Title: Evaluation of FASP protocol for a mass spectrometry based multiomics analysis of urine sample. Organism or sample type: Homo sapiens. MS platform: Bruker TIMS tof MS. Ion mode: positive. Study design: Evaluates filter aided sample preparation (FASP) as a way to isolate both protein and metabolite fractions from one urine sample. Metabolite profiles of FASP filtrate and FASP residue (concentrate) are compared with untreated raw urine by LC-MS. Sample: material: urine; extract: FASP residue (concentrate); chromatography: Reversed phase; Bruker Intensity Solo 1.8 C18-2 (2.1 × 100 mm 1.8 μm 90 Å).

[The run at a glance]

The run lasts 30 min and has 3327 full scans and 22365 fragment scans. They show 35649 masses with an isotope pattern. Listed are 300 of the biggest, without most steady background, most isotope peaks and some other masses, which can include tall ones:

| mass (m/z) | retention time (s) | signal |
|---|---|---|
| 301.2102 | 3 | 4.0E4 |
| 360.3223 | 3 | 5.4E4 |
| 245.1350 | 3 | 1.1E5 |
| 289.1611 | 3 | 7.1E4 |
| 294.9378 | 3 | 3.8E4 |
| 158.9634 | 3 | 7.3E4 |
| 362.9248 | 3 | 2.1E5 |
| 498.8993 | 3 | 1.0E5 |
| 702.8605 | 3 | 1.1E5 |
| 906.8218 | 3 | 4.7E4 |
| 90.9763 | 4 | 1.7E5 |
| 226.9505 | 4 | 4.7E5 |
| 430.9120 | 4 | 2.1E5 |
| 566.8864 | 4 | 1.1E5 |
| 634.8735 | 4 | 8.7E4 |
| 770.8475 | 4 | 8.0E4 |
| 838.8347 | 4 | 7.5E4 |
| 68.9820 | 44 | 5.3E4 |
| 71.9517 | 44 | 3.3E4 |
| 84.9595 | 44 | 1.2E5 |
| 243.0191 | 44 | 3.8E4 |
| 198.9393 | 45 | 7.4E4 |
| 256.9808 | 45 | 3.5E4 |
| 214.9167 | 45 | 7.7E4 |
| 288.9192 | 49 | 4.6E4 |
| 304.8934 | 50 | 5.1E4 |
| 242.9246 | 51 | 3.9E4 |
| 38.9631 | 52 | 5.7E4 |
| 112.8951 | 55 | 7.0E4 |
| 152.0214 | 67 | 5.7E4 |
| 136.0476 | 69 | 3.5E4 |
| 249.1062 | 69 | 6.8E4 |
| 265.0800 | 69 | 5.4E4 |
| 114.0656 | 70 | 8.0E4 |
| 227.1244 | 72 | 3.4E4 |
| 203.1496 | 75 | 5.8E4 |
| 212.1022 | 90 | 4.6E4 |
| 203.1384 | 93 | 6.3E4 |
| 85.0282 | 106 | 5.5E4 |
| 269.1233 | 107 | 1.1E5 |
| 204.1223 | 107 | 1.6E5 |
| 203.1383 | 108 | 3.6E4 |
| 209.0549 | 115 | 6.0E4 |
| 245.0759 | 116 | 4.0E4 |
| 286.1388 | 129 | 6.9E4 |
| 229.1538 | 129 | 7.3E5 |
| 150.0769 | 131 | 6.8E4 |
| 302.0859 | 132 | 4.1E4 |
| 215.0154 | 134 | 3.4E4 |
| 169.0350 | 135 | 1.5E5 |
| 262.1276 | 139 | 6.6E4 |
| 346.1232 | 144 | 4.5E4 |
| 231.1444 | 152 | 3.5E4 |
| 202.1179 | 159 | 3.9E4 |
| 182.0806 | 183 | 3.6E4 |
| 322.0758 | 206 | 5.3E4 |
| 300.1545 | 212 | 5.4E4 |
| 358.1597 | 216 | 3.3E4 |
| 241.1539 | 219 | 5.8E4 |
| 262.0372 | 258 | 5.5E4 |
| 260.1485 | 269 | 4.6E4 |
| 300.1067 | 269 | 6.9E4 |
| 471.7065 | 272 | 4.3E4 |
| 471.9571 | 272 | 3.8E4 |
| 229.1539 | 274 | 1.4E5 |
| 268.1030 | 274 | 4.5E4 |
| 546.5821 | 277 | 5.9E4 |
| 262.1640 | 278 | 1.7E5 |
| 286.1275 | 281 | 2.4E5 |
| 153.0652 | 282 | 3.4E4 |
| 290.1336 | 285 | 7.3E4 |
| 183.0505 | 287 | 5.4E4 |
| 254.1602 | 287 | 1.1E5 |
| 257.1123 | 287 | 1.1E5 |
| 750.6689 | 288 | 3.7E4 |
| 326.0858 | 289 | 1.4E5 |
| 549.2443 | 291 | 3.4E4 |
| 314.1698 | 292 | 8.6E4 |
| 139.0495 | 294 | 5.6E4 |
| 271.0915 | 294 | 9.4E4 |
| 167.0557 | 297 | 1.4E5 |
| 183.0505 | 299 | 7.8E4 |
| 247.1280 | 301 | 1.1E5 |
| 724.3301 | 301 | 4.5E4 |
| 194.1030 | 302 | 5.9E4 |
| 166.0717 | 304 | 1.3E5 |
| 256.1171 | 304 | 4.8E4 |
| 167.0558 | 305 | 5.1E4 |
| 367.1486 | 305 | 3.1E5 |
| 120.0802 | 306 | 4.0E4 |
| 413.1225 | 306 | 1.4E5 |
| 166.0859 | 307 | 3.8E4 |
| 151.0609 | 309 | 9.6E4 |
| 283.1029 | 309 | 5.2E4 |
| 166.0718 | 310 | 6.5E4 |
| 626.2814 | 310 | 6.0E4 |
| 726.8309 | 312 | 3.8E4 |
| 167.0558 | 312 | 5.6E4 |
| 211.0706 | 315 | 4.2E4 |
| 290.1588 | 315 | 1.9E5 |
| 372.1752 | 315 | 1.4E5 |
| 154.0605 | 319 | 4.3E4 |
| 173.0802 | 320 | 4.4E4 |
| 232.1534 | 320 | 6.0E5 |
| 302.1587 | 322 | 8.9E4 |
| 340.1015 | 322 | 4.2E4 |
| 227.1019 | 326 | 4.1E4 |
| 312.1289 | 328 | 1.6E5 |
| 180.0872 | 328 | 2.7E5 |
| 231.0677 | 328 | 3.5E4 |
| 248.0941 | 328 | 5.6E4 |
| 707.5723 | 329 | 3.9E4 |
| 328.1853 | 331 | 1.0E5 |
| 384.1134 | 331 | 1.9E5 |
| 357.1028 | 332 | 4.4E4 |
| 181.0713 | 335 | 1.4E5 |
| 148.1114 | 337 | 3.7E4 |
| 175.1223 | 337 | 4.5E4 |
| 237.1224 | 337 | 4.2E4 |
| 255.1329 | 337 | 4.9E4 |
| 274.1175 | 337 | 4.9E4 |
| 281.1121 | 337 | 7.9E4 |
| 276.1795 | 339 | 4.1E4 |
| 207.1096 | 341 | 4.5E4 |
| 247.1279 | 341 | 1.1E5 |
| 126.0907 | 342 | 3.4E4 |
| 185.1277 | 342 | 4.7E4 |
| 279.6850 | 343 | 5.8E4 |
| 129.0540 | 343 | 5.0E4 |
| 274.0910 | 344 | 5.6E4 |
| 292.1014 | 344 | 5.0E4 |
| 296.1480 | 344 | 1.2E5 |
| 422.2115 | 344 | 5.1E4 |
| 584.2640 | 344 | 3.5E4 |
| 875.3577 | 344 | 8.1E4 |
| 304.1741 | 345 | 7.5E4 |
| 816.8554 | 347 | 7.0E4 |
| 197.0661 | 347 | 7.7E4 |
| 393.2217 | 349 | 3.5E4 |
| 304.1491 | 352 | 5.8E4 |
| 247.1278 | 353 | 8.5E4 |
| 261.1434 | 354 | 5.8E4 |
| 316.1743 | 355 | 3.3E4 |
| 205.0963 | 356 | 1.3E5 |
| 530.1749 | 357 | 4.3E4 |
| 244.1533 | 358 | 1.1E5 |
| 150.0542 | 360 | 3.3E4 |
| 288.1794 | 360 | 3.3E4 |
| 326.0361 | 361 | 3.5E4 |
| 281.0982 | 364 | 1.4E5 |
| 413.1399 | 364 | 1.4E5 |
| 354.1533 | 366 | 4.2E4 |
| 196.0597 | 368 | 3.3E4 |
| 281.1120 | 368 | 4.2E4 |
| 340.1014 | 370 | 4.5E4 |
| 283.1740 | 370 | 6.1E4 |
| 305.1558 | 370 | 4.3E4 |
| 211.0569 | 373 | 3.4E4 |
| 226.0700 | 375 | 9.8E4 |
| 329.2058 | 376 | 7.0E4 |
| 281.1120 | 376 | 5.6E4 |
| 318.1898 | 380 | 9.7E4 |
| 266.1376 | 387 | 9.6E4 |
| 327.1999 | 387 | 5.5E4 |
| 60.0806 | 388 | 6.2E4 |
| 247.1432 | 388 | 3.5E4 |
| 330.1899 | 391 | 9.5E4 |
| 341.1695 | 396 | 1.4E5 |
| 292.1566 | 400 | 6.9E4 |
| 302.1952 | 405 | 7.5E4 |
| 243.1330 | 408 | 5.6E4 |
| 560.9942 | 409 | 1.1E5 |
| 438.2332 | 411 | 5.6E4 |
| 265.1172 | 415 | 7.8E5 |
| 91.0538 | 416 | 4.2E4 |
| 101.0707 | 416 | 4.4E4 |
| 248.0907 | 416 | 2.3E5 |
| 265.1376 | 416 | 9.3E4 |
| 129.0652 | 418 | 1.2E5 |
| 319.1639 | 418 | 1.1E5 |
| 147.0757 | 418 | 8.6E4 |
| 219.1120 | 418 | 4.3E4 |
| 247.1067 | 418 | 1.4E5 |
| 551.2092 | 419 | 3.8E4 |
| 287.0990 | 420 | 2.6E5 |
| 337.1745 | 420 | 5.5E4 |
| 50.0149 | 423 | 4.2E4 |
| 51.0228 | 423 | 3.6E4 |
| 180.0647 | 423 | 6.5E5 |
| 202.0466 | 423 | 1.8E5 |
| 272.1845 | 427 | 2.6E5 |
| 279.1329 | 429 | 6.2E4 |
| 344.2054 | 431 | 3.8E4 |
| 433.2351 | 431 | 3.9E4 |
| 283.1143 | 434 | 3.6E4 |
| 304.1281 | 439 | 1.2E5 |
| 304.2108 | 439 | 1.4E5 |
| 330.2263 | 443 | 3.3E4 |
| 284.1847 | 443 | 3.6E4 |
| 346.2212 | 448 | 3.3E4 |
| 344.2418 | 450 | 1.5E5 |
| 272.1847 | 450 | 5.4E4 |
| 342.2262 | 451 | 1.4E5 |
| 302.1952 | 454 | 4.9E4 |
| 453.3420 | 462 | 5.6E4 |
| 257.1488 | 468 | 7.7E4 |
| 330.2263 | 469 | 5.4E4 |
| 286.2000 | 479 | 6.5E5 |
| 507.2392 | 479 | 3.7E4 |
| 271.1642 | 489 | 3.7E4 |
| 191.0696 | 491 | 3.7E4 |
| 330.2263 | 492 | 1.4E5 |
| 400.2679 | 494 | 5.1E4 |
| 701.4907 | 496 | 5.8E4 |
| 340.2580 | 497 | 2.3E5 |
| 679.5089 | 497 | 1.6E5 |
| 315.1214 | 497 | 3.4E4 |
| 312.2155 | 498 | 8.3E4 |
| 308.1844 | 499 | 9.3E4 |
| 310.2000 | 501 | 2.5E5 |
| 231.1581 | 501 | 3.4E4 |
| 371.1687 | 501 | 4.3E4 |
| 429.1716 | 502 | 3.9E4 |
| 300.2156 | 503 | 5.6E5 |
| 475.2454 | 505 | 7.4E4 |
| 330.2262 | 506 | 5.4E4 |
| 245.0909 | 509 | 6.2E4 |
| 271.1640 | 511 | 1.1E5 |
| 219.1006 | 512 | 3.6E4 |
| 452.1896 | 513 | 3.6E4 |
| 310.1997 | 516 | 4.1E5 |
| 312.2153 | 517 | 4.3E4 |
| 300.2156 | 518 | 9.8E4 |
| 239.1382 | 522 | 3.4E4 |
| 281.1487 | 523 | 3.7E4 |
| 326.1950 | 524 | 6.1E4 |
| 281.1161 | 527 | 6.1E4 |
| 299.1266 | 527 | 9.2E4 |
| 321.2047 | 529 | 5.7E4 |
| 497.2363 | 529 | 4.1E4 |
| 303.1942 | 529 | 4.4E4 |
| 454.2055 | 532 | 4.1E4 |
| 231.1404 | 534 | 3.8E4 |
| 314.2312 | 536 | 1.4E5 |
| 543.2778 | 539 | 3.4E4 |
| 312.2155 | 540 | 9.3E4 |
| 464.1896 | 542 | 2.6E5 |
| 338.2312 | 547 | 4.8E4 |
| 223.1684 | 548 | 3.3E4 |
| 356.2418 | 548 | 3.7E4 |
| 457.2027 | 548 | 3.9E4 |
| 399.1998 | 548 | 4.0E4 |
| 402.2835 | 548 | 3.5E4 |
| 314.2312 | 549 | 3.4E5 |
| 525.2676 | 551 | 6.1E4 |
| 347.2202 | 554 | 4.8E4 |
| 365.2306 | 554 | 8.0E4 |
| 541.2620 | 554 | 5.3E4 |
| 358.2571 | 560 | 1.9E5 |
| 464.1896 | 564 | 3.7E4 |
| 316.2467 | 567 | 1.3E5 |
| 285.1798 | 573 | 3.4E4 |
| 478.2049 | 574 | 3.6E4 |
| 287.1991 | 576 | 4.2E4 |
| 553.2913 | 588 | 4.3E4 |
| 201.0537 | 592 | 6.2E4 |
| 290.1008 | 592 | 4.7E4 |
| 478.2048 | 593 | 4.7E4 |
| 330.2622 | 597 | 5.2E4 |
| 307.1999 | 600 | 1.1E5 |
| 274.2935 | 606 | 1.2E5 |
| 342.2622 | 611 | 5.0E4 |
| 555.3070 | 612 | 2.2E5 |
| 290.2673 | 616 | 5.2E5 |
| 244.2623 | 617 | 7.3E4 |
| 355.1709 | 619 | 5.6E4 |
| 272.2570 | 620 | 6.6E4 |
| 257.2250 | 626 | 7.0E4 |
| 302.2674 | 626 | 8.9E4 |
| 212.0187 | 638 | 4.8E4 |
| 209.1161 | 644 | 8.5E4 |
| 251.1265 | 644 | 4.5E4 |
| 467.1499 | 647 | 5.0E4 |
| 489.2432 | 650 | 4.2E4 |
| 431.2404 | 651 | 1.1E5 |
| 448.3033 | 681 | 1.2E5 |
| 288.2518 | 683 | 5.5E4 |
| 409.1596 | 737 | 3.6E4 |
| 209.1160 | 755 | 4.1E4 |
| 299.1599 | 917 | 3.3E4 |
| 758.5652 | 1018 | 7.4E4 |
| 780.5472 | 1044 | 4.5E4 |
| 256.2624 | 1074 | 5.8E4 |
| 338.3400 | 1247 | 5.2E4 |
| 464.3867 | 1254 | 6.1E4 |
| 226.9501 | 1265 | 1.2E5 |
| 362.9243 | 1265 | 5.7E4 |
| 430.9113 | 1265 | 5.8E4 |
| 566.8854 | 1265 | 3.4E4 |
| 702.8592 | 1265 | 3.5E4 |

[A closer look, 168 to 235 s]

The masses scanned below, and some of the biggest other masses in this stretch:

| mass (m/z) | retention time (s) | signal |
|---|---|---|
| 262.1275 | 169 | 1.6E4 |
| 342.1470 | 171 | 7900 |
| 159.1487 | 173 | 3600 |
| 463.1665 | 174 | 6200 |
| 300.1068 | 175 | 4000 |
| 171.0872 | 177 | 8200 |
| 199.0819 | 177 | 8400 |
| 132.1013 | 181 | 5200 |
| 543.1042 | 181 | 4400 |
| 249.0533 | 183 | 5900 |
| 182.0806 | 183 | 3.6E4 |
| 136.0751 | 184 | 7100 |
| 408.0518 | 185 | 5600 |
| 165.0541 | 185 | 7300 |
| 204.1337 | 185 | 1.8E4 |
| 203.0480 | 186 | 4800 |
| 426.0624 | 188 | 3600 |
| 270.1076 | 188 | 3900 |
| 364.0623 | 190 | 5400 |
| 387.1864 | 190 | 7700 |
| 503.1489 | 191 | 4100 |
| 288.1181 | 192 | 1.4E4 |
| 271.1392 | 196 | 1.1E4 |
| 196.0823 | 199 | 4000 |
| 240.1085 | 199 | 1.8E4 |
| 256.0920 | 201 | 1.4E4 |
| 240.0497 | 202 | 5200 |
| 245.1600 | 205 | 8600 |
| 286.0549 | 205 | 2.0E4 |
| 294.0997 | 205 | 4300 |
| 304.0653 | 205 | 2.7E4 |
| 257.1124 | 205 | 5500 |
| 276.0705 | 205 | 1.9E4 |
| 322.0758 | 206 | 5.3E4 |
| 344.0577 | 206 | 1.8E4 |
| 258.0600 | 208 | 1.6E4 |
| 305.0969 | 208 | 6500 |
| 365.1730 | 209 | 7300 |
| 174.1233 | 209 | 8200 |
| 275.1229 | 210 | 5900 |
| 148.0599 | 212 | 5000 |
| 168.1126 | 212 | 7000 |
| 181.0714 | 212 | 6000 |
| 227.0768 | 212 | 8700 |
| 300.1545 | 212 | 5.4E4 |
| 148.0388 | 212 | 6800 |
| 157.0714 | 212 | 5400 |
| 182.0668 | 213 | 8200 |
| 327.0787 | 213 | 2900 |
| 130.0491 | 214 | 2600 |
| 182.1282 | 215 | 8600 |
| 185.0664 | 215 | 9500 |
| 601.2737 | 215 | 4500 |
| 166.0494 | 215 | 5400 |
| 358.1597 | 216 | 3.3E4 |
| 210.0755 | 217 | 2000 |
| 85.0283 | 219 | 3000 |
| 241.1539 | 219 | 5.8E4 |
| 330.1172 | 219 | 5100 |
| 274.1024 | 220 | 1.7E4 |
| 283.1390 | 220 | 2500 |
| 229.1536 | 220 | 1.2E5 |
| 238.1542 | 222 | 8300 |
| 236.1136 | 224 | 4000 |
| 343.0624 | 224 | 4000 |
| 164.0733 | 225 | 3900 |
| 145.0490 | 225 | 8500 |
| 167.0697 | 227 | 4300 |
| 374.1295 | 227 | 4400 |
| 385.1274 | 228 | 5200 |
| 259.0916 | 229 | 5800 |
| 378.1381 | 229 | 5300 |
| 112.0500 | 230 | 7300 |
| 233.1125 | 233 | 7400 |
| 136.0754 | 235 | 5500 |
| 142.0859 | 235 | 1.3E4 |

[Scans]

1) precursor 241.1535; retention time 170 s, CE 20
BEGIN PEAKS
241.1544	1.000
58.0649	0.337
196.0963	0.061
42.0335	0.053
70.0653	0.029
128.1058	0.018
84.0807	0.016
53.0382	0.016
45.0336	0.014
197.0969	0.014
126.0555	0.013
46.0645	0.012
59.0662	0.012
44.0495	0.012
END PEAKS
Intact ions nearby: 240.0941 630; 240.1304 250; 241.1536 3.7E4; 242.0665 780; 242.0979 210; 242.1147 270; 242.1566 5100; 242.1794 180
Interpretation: Fragment formulas: 196.0963 C10H14NO3+, 70.0653 C4H8N+, 58.0649 C3H8N+, 42.0335 C2H4N+. Ion formula C12H21N2O3+; adduct and structure open. Estimated probability 0.99.

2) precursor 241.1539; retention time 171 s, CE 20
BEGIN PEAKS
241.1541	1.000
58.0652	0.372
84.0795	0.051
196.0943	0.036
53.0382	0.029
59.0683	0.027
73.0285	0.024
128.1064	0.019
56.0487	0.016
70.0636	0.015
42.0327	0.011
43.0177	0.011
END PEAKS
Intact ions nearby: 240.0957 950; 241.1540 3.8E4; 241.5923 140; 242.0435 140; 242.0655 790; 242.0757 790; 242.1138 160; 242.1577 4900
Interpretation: Peaks explained: 84.0795 C5H10N+, 58.0652 C3H8N+, 53.0382 C4H5+. Tentative composition C12H21N2O3+. Estimated probability 0.88.

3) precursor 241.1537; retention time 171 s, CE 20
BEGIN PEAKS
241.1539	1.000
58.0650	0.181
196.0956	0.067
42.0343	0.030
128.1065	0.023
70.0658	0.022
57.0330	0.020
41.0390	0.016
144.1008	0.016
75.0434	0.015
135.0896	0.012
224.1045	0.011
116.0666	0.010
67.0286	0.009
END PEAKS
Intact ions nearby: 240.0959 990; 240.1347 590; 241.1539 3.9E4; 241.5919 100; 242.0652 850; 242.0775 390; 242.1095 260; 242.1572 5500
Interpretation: Assigned ions: 196.0956 C10H14NO3+, 128.1065 C7H14NO+, 70.0658 C4H8N+, 58.0650 C3H8N+, 57.0330 C3H5O+, 42.0343 C2H4N+. Tentative composition C12H21N2O3+. Estimated probability 0.88.

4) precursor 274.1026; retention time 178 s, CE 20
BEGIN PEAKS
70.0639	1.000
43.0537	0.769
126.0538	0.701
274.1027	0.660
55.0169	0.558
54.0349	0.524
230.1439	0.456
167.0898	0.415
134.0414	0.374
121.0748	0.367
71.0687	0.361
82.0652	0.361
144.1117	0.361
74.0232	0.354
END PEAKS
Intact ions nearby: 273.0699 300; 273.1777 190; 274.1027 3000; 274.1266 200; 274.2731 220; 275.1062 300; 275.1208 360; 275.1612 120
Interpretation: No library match. No formula scored well. Fragments with one fitting formula: 82.0652 C5H8N+, 74.0232 C2H4NO2+, 43.0537 C3H7+.

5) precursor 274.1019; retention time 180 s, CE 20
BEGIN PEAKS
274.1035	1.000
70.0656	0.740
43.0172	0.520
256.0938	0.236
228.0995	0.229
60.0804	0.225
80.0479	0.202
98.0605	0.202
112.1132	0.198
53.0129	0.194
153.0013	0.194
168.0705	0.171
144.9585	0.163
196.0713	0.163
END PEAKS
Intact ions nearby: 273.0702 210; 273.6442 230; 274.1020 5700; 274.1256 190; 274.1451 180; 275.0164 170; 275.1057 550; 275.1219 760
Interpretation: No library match. No formula scored well. Fragments with one fitting formula: 60.0804 C3H10N+, 53.0129 C2HN2+, 43.0172 C2H3O+.

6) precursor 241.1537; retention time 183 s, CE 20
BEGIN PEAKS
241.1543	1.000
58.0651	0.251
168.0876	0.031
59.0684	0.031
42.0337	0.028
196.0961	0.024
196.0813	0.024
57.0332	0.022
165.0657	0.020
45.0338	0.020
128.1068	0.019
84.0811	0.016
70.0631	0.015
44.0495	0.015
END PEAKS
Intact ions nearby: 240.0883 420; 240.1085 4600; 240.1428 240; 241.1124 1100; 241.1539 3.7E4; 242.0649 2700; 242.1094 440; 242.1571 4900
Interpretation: Fragment formulas: 196.0961 C10H14NO3+, 58.0651 C3H8N+, 42.0337 C2H4N+. Tentative composition C12H21N2O3+. Estimated probability 0.79.

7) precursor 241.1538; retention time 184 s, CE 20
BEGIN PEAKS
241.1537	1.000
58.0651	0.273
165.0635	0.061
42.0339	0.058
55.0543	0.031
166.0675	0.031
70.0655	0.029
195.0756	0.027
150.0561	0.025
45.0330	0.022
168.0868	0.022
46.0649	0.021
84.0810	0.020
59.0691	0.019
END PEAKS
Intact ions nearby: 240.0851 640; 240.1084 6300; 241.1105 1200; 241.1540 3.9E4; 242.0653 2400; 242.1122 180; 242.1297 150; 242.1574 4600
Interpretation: Fragment formulas: 70.0655 C4H8N+, 58.0651 C3H8N+, 55.0543 C4H7+, 42.0339 C2H4N+. Tentative composition C12H21N2O3+. Estimated probability 0.59.

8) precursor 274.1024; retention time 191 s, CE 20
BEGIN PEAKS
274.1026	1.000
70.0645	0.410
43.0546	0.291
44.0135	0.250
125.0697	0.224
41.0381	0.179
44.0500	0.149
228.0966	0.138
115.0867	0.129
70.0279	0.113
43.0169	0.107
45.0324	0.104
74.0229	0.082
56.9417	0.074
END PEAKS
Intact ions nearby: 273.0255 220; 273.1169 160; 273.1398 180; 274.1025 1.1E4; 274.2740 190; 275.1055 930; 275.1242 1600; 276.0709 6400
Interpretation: Assigned ions: 125.0697 C6H9N2O+, 70.0645 C4H8N+, 44.0500 C2H6N+, 44.0135 CH2NO+, 43.0546 C3H7+, 41.0381 C3H5+. Ion C10H16N3O6+; neutral C10H15N3O6, RDBE 5; structure open.

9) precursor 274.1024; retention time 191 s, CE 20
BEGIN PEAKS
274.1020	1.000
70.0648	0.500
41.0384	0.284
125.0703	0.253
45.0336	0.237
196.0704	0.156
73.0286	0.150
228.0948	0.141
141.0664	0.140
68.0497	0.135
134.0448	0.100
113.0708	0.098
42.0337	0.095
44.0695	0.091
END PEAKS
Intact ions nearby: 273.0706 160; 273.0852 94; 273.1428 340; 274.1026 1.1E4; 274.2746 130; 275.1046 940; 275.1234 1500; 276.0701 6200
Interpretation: Fragments: 196.0704 C8H10N3O3+, 125.0703 C6H9N2O+, 73.0286 C3H5O2+, 70.0648 C4H8N+, 45.0336 C2H5O+, 41.0384 C3H5+. Ion C10H16N3O6+; neutral C10H15N3O6, RDBE 5; structure open.

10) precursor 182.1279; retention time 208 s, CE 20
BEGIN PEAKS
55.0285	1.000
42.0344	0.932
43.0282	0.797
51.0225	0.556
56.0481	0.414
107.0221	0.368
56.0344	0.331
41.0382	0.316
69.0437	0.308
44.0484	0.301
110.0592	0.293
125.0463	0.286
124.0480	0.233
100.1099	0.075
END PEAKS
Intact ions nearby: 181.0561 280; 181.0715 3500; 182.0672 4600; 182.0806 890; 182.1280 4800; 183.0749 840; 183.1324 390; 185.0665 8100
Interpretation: Fragment formulas: 55.0285 C2H3N2+, 51.0225 C4H3+, 42.0344 C2H4N+, 41.0382 C3H5+. Tentative composition C9H16N3O+. Estimated probability 0.60. The spectrum may be mixed.

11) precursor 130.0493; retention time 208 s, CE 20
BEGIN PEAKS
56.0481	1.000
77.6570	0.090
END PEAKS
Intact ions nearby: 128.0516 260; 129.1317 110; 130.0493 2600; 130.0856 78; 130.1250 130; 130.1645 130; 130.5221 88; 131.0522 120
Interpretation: Tentative composition C5H8NO3+. This scan alone may not settle the call.

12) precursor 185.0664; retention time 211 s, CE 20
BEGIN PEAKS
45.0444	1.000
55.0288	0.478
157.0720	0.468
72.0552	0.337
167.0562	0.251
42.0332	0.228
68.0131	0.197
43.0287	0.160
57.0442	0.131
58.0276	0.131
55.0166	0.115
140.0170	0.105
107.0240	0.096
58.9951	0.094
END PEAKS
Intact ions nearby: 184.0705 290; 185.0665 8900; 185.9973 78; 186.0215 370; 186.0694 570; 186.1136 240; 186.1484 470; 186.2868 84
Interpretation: Fragment formulas: 167.0562 C6H7N4O2+, 157.0720 C5H9N4O2+, 55.0288 C2H3N2+. Ion formula C6H9N4O3+; adduct and structure open. Estimated probability 0.99. Class: Diazines.

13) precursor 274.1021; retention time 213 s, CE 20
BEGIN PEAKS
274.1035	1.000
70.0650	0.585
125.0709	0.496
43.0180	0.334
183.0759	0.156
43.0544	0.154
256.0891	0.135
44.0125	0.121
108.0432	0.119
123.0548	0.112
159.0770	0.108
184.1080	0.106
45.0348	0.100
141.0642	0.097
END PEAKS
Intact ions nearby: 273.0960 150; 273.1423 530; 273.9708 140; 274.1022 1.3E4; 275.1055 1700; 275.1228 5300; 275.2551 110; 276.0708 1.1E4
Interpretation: Fragments: 183.0759 C8H11N2O3+, 125.0709 C6H9N2O+, 70.0650 C4H8N+, 44.0125 CH2NO+, 43.0544 C3H7+, 43.0180 C2H3O+. Tentative composition C10H16N3O6+. Estimated probability 0.57.

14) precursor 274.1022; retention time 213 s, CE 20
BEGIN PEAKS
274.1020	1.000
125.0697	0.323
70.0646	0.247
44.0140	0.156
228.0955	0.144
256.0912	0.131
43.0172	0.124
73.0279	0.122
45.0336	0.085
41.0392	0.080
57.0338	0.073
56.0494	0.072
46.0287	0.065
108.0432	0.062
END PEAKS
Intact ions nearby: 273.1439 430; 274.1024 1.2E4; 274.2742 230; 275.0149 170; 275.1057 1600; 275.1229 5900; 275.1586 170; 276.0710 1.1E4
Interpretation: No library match. No formula scored well. Losses from the precursor: H2O to 256.0912. Fragments with one fitting formula: 73.0279 C3H5O2+, 70.0646 C4H8N+, 57.0338 C3H5O+, 45.0336 C2H5O+, 43.0172 C2H3O+. Often a marker: 70.0646 (proline immonium); isomers are possible.

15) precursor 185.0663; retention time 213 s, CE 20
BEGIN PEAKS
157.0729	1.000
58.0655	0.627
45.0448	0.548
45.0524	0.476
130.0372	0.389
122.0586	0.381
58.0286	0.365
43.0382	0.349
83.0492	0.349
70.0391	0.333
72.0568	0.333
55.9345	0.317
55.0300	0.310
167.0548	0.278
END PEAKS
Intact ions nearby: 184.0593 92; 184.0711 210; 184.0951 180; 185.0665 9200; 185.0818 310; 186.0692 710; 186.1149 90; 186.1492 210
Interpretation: Ion C6H9N4O3+, likely [M+H]+ of C6H8N4O3; structure open. This scan alone may not settle the call. Estimated probability 0.86.

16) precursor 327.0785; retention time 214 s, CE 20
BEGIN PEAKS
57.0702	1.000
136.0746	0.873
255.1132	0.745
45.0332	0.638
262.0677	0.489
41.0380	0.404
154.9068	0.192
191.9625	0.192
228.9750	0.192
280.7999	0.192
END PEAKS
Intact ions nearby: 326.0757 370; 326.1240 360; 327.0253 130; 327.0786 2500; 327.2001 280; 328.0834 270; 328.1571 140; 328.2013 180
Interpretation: Tentative composition C11H16N2NaO8+. Another ion of the same compound would help confirm this. Estimated probability 0.73.

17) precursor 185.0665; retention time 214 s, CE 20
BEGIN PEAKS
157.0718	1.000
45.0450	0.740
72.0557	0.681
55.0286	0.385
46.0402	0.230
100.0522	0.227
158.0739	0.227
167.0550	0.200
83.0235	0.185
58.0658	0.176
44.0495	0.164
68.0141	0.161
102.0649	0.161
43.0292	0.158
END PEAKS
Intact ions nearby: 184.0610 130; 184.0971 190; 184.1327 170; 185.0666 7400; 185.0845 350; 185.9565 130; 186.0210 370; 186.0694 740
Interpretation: Ion C6H9N4O3+, likely [M+H]+ of C6H8N4O3; structure open. Estimated probability 0.92. Class: Diazines.

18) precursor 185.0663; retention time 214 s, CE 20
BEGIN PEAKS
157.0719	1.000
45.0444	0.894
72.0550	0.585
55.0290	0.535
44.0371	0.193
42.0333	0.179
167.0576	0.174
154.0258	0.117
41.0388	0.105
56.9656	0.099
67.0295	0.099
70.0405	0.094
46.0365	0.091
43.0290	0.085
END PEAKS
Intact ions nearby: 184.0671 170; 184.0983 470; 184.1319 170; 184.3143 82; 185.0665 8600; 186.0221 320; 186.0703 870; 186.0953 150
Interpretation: Assigned product ions: 157.0719 C5H9N4O2+, 67.0295 C3H3N2+, 55.0290 C2H3N2+, 42.0333 C2H4N+, 41.0388 C3H5+. Ion formula C6H9N4O3+; adduct and structure open. Estimated probability 0.98.

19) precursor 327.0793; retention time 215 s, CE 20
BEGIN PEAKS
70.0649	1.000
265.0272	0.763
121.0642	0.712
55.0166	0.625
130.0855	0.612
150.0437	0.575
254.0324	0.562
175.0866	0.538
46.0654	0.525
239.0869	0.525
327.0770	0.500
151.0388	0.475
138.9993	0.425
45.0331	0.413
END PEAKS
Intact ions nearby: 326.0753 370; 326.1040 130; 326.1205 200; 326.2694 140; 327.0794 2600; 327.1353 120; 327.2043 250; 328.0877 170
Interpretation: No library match. No formula scored well. Fragments with one fitting formula: 130.0855 C6H12NO2+, 121.0642 C8H9O+, 70.0649 C4H8N+, 46.0654 C2H8N+, 45.0331 C2H5O+. Often a marker: 70.0649 (proline immonium); isomers are possible.

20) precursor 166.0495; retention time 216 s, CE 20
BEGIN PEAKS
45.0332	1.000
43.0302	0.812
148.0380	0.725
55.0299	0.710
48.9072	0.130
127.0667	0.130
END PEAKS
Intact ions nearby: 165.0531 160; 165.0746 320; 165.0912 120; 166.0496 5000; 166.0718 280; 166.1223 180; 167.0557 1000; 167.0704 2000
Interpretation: Fragments: 148.0380 C8H6NO2+, 45.0332 C2H5O+. Tentative composition C8H8NO3+.

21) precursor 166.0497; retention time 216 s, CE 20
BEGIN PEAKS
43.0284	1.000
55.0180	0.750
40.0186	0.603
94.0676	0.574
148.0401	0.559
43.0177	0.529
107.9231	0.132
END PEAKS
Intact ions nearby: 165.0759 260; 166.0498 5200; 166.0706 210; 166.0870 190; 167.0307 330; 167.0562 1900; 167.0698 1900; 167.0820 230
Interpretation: Ion formula C8H8NO3+; adduct and structure open. This scan alone may not settle the call.

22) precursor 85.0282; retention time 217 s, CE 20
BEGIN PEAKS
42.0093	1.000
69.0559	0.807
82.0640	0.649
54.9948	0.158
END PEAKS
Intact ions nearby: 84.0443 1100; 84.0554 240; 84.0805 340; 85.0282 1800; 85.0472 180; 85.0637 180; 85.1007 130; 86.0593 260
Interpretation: Tentative composition C4H5O2+. This scan alone may not settle the call. Much of the strong signal is not assigned to this ion.

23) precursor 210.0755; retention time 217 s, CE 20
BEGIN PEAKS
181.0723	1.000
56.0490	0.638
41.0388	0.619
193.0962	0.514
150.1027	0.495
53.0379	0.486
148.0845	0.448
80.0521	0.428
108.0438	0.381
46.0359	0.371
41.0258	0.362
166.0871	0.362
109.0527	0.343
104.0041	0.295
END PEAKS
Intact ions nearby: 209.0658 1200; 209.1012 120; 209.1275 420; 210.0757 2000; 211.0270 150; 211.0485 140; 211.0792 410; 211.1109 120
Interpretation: Tentative composition C10H12NO4+. This scan alone may not settle the call. Estimated probability 0.77.

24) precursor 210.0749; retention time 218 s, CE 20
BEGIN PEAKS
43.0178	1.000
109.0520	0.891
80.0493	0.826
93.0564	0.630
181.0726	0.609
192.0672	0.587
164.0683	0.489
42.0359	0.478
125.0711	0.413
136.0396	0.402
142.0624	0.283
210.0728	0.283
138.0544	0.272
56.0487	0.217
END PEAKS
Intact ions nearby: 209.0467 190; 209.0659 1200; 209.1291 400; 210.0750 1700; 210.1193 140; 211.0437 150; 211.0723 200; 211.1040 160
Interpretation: Tentative composition C10H12NO4+. Estimated probability 0.68.

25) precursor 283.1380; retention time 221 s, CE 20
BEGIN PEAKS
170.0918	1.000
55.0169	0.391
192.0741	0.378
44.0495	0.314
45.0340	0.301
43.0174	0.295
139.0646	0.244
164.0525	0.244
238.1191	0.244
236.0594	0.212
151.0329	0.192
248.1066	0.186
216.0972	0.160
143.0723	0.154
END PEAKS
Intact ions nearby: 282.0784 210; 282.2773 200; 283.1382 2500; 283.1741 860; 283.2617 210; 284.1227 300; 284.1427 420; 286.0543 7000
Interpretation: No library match. No formula scored well. Losses from the precursor: C3H9NO2 to 192.0741. Fragments with one fitting formula: 170.0918 C7H12N3O2+, 44.0495 C2H6N+, 43.0174 C2H3O+.

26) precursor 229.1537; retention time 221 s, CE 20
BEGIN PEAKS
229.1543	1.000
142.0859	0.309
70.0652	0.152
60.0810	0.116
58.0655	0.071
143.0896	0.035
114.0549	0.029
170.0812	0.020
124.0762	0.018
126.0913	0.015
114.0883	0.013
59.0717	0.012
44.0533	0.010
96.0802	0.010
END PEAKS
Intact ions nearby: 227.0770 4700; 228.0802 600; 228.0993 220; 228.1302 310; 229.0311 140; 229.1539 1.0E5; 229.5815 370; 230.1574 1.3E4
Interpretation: Fragments: 170.0812 C8H12NO3+, 142.0859 C7H12NO2+, 114.0549 C5H8NO2+, 70.0652 C4H8N+, 60.0810 C3H10N+, 58.0655 C3H8N+. [M]+ of C11H21N2O3; best candidate, uncertain: Tmap, CC(C(=O)N1CCCC1C(=O)[O-])[N+](C)(C)C. Estimated probability 0.69. Class: Carboxylic acids and derivatives.
Ranked candidates for C11H20N2O3 [M]+: Tmap, CC(C(=O)N1CCCC1C(=O)[O-])[N+](C)(C)C (0.69); something else (0.31)

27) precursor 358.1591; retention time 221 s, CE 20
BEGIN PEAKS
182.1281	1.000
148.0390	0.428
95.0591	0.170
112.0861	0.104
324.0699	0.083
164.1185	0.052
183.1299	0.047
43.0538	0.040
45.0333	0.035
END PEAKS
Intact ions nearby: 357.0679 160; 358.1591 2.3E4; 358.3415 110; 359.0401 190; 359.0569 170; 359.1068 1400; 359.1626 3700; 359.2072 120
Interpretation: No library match. Formula candidates: C15H24N3O7+ 0.53. Top candidate: [M+H]+ of C15H23N3O7. Under C15H24N3O7+: fragments: 182.1281 C9H16N3O+, 148.0390 C8H6NO2+, 95.0591 C5H7N2+. Losses from the precursor: C6H8O6 to 182.1281.

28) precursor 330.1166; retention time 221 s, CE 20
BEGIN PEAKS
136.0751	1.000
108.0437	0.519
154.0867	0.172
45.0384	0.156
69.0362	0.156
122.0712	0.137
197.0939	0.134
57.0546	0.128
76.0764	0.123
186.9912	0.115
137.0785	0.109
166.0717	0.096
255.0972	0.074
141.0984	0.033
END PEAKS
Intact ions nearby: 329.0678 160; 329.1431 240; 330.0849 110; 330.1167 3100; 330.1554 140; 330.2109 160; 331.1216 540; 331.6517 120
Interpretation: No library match. No formula scored well. Fragments with one fitting formula: 166.0717 C6H8N5O+, 136.0751 C8H10NO+, 122.0712 C6H8N3+, 108.0437 C6H6NO+. Often a marker: 136.0751 (tyrosine immonium); isomers are possible.

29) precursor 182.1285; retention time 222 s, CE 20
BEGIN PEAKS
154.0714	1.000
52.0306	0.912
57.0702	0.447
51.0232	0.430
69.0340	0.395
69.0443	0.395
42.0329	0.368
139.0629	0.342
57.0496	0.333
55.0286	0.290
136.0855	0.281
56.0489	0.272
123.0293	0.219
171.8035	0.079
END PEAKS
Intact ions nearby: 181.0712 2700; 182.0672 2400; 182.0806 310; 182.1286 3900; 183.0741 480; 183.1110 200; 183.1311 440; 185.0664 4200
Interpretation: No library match. No formula scored well. Fragments with one fitting formula: 69.0443 C3H5N2+, 57.0702 C4H9+, 56.0489 C3H6N+, 55.0286 C2H3N2+, 51.0232 C4H3+.

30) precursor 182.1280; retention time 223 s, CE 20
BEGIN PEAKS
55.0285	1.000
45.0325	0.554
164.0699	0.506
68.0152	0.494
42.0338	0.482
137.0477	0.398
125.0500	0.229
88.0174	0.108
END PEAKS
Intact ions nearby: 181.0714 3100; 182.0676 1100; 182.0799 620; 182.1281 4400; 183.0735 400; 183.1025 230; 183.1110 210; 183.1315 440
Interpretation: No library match. No formula scored well. Fragments with one fitting formula: 55.0285 C2H3N2+, 42.0338 C2H4N+.

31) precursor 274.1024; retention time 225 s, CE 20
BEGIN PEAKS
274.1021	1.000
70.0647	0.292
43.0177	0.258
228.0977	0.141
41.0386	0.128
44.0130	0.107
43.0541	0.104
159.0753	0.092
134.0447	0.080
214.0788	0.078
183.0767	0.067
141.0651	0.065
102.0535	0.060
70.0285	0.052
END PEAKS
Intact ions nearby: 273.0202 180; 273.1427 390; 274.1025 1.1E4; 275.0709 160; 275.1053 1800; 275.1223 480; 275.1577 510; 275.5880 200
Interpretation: Tentative composition C10H16N3O6+. Estimated probability 0.54.

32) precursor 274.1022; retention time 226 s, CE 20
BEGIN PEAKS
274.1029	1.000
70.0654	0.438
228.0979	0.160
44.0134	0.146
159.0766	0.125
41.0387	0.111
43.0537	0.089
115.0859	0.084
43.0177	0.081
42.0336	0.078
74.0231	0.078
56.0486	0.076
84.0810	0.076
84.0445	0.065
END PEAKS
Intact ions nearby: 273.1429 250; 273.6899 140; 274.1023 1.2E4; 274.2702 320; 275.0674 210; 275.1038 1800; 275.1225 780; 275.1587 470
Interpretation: Assigned product ions: 228.0979 C9H14N3O4+, 159.0766 C6H11N2O3+, 70.0654 C4H8N+, 44.0134 CH2NO+. Tentative composition C10H16N3O6+. Estimated probability 0.81.

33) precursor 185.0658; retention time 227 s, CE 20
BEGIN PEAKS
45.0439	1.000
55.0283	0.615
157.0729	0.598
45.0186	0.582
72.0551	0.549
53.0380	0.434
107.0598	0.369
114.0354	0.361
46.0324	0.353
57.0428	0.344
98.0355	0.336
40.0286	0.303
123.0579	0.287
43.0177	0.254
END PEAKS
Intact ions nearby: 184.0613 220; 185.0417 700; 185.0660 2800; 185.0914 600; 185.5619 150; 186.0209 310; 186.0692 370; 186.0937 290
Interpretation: Assigned product ions: 55.0283 C2H3N2+, 53.0380 C4H5+, 43.0177 C2H3O+. Tentative composition C6H9N4O3+. Estimated probability 0.63.
Ranked candidates for C6H8N4O3 [M+H]+: 6-amino-1,3-dimethyl-5-nitrosopyrimidine-2,4-dione, Cn1c(N)c(N=O)c(=O)n(C)c1=O (0.10); something else (0.90)

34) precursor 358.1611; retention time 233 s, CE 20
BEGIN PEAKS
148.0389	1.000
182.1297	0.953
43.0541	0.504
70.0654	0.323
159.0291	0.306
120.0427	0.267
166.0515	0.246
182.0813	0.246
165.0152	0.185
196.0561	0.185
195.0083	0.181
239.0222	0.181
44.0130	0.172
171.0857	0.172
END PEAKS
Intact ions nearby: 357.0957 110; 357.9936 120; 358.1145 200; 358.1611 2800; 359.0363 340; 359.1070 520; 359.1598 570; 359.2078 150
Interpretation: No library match. No formula scored well. Losses from the precursor: C6H8O6 to 182.1297. Fragments with one fitting formula: 70.0654 C4H8N+, 43.0541 C3H7+. Often a marker: 70.0654 (proline immonium); isomers are possible.

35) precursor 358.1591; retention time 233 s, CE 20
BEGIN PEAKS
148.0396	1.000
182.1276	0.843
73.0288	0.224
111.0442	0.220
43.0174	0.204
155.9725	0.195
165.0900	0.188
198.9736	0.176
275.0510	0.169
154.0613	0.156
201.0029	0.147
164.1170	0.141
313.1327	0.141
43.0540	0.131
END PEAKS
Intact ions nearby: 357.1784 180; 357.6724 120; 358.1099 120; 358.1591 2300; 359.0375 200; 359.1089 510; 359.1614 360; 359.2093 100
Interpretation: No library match. No formula scored well. Losses from the precursor: C6H8O6 to 182.1276. Fragments with one fitting formula: 164.1170 C9H14N3+, 111.0442 C6H7O2+, 43.0540 C3H7+, 43.0174 C2H3O+.

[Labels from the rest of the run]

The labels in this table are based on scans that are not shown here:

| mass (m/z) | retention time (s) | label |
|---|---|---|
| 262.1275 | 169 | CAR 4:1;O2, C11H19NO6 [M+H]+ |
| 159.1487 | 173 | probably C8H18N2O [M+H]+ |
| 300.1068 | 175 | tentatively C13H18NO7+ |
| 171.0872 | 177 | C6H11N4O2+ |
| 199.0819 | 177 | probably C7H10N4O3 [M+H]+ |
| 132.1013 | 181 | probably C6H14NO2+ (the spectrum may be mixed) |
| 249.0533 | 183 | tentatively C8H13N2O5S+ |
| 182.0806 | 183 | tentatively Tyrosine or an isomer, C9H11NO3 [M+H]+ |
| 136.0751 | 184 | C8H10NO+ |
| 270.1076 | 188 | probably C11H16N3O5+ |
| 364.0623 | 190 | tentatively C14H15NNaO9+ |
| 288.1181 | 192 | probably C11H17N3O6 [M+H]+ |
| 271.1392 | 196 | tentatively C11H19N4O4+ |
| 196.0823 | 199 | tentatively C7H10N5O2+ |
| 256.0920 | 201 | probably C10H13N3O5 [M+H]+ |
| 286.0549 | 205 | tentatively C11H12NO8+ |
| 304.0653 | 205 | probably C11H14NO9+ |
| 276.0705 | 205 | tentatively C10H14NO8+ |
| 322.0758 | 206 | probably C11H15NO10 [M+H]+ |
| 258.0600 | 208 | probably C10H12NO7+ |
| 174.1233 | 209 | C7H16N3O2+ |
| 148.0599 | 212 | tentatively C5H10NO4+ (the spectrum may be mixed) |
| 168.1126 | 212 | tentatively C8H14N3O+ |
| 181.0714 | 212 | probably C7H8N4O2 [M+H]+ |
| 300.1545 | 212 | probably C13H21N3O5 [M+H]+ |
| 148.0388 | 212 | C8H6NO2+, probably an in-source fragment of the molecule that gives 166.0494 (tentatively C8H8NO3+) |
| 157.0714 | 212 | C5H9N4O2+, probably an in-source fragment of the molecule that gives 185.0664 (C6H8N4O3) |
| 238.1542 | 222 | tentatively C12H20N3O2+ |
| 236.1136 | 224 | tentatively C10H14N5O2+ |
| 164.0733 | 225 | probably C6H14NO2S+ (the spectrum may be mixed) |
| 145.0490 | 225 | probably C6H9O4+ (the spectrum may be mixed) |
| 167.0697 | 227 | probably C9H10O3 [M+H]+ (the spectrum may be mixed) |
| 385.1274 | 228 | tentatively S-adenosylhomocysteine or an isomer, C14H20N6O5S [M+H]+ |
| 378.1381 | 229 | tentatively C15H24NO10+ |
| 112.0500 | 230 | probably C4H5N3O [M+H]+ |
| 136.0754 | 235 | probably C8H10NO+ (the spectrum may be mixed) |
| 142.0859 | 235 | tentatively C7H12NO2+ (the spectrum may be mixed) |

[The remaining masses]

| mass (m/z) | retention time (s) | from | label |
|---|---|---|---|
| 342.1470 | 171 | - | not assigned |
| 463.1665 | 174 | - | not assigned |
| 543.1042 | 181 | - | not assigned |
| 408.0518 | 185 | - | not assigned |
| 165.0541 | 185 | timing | probably [M+H-NH3]+ of the molecule that gives 182.0806 (tentatively Tyrosine or an isomer) |
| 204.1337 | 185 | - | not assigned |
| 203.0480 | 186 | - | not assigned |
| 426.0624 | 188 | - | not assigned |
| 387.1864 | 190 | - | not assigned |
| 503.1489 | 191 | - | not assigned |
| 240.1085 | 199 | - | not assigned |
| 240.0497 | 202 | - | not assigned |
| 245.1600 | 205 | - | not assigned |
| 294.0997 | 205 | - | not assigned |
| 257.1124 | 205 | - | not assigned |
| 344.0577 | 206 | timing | probably [M+Na]+ of the molecule that gives 322.0758 (C11H15NO10) |
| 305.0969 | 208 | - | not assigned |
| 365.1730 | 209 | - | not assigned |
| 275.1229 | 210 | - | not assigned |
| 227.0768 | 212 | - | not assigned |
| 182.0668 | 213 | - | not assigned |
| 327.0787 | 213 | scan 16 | tentatively C11H16N2NaO8+ |
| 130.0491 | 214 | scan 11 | tentatively C5H8NO3+ |
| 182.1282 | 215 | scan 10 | tentatively C9H16N3O+ (the spectrum may be mixed) |
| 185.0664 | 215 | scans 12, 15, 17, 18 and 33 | probably C6H8N4O3 [M+H]+ |
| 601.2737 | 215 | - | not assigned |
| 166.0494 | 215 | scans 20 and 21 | tentatively C8H8NO3+ |
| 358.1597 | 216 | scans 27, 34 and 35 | not assigned |
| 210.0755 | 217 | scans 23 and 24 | tentatively C10H12NO4+ |
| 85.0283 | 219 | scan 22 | tentatively C4H5O2+ (the spectrum may be mixed) |
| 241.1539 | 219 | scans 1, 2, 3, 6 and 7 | C12H21N2O3+ |
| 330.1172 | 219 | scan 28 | not assigned |
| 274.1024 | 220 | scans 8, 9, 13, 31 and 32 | C10H16N3O6+ |
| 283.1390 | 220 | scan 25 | not assigned |
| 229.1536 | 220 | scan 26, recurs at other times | tentatively Tmap, C11H21N2O3 [M]+ (perhaps background, or a peak's tail) |
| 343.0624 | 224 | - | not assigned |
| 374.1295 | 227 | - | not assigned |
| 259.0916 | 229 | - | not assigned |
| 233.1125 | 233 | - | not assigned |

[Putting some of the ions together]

- At 183 s, 2 masses probably come from one molecule, tentatively Tyrosine or an isomer (C9H11NO3): 182.0806 [M+H]+ and 165.0541 [M+H-NH3]+.
- At 206 s, 2 masses probably come from one molecule, C11H15NO10: 322.0758 [M+H]+ and 344.0577 [M+Na]+.
- At 215 s, 2 masses probably come from one molecule, C6H8N4O3: 185.0664 [M+H]+ and 157.0714 fragment.